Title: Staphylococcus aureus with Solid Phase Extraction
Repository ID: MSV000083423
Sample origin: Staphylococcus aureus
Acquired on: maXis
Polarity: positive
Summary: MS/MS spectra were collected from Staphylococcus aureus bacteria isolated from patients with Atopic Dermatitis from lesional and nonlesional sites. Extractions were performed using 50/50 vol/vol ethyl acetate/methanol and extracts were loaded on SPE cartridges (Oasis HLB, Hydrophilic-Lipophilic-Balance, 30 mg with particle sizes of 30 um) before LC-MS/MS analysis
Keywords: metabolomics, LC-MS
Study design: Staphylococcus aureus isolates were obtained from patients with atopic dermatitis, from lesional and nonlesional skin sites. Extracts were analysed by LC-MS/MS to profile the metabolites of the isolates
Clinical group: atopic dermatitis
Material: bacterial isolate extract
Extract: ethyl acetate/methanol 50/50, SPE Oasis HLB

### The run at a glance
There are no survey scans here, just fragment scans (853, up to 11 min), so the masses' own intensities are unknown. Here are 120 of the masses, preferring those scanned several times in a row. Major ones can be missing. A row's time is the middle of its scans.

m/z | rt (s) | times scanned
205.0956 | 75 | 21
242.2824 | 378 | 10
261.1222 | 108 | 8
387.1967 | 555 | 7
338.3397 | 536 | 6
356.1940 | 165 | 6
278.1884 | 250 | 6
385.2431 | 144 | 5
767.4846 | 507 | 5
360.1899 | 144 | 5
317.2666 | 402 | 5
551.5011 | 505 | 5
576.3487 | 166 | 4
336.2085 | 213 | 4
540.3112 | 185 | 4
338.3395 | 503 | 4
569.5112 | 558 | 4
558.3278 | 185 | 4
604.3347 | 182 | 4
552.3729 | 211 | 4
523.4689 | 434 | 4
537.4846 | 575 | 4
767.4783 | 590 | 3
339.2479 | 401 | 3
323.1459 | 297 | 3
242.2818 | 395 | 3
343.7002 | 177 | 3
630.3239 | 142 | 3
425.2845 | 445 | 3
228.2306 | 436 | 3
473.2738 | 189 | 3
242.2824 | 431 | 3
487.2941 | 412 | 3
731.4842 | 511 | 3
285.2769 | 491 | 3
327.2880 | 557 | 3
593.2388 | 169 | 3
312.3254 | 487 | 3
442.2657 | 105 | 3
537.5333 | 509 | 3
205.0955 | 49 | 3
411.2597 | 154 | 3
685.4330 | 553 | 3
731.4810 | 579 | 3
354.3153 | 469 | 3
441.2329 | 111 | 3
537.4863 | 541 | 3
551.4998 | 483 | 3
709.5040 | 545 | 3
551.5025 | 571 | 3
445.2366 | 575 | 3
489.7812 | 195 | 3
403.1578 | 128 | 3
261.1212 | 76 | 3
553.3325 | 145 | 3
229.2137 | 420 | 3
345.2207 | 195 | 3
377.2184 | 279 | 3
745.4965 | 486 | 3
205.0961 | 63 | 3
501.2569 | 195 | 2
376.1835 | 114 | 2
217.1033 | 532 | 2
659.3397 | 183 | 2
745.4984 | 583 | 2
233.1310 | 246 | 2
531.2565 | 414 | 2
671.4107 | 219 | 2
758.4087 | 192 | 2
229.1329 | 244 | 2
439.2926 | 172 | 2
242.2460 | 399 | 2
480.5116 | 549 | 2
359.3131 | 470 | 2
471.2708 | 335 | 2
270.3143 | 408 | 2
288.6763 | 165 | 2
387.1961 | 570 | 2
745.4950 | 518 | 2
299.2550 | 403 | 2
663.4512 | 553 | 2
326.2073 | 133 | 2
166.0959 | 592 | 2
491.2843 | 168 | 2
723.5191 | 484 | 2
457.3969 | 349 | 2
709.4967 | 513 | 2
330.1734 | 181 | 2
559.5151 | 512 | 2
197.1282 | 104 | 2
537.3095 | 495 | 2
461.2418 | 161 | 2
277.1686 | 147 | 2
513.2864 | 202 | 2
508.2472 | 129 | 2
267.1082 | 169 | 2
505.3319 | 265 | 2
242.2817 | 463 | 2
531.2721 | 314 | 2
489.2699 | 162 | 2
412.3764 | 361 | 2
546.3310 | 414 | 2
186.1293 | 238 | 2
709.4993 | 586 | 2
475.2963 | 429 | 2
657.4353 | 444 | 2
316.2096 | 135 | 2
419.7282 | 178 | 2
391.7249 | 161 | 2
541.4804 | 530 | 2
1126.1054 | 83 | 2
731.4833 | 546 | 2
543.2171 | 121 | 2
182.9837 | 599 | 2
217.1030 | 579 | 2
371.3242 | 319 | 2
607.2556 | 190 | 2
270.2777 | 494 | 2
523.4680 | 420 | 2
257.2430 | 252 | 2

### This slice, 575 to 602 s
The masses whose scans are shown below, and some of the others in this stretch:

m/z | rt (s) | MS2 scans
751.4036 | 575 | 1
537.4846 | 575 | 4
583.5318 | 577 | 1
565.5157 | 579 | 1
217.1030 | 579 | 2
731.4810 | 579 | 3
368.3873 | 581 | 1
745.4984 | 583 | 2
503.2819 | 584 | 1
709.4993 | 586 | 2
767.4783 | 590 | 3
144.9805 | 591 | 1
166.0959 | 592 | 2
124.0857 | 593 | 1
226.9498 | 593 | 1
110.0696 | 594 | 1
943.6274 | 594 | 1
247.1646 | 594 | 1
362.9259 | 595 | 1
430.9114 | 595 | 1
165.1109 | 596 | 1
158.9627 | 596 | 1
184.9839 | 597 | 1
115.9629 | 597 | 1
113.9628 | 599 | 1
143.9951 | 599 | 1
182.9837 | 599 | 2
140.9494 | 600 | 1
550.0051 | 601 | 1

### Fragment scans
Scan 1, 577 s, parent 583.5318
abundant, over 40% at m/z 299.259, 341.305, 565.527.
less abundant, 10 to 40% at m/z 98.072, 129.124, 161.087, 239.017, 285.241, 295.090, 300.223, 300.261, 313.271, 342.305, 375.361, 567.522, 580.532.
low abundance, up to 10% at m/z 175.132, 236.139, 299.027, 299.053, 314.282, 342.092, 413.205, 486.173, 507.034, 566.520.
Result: Best ion formula, uncertain: C36H71O5+.
Peak formulas, by exact mass:
341.305 = C21H41O3+
313.271 = C19H37O3+
299.259 = C18H35O3+
285.241 = C17H33O3+
175.132 = C9H19O3+

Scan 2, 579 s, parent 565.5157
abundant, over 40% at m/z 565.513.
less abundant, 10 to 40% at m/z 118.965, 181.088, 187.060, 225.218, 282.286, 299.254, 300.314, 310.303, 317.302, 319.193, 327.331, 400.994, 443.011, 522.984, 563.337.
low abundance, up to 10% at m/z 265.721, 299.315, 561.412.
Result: Best ion formula, uncertain: C36H69O4+. Another ion of the same compound would help confirm this. Much of the strong signal is not assigned to this ion.

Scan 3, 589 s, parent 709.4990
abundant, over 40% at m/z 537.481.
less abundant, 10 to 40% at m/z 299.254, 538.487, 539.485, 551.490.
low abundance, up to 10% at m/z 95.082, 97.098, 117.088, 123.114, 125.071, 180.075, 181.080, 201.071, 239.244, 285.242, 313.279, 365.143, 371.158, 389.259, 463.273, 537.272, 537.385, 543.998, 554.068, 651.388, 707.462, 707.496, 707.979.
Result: Ion C37H74O10P+, likely [M+H]+ of C37H73O10P; structure open. Class: Glycerophospholipids.
Peak formulas, by exact mass:
537.385 = C28H58O7P+ (loss of C9H16O3)
299.254 = C18H35O3+

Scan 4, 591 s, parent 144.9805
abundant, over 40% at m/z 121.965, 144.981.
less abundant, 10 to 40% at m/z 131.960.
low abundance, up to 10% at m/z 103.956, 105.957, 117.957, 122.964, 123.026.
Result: Reads as inorganic or metal-containing ion.

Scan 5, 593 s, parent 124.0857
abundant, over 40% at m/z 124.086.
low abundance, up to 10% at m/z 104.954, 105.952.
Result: The ion is C6H10N3+. Possibly formed in the source.

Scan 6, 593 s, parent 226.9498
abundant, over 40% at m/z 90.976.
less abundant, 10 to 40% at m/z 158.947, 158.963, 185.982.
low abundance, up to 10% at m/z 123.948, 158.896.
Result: Reads as salt cluster ion.

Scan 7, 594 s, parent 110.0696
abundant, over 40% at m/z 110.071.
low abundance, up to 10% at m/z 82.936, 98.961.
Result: Best ion formula, uncertain: C5H8N3+.

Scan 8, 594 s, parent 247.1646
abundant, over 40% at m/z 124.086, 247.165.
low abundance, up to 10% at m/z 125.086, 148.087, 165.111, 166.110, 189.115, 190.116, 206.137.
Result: Best ion formula, uncertain: C12H19N6+.
Peak formulas, by exact mass:
247.165 = precursor
124.086 = C6H10N3+ (loss of C6H9N3)

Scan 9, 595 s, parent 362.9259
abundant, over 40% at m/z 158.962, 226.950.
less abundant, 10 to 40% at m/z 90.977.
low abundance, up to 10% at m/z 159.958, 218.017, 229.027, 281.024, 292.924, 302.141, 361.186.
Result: Reads as salt cluster ion.

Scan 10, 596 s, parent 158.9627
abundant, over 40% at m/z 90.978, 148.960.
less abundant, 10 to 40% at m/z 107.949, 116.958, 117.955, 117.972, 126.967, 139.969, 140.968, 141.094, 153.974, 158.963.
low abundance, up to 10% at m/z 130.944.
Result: Reads as salt cluster ion. A better scan would help confirm this.

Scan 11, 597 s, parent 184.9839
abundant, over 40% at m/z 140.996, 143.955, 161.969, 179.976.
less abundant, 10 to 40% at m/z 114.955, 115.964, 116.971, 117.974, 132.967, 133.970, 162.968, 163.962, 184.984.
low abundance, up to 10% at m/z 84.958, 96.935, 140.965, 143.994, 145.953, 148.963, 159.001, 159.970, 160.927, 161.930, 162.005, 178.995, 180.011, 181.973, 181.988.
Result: Reads as inorganic or metal-containing ion. A better scan would help confirm this.

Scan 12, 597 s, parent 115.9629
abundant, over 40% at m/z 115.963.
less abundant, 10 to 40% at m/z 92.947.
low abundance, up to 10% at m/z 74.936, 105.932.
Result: Reads as inorganic or metal-containing ion. A better scan would help confirm this.

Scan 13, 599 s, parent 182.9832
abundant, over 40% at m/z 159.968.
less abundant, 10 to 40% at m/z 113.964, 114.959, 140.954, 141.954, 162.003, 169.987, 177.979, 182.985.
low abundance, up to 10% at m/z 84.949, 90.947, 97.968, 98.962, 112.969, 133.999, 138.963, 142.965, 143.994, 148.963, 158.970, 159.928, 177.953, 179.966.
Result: Reads as inorganic or metal-containing ion. A better scan would help confirm this.

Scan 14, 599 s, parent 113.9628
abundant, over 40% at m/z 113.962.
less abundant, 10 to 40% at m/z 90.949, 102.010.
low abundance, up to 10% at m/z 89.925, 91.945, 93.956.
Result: Probably not a sample metabolite as such: iron adduct ion, FeC2H4NO+. A better scan would help confirm this.

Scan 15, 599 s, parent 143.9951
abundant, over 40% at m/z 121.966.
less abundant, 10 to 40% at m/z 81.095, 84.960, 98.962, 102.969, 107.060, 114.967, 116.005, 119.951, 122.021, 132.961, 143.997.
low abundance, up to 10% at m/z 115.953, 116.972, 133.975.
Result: Reads as inorganic or metal-containing ion. A better scan would help confirm this.

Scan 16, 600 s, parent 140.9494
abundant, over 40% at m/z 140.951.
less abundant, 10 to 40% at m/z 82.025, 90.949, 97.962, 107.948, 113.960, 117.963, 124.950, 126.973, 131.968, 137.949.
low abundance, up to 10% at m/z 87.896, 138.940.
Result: Reads as inorganic or metal-containing ion. A better scan would help confirm this.

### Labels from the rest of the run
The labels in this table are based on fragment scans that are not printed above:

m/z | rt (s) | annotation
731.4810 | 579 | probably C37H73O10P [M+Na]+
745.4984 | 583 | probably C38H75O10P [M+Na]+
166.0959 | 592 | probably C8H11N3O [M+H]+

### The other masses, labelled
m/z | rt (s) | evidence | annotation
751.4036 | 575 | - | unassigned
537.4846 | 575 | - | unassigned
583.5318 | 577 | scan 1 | tentatively C36H71O5+
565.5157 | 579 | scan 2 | tentatively C36H69O4+ (the spectrum may be mixed)
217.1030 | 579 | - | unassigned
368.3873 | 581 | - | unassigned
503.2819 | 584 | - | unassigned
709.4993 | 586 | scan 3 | probably C37H73O10P [M+H]+
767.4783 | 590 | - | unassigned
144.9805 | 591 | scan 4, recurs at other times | probably an inorganic or metal-containing ion (perhaps background, or a peak's tail)
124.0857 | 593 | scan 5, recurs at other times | probably C6H10N3+ (perhaps background, or a peak's tail)
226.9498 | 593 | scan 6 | probably a salt cluster ion
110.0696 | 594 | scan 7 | tentatively C5H8N3+
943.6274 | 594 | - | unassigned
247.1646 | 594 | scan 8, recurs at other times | tentatively C12H19N6+ (perhaps background, or a peak's tail)
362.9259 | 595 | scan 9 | probably a salt cluster ion
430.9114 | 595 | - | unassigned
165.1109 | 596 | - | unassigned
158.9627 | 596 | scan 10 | probably a salt cluster ion
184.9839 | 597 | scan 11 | probably an inorganic or metal-containing ion
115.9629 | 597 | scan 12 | probably an inorganic or metal-containing ion
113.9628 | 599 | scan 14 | probably an iron adduct ion
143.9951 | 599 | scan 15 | probably an inorganic or metal-containing ion
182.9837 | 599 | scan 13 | probably an inorganic or metal-containing ion
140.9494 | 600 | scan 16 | probably an inorganic or metal-containing ion
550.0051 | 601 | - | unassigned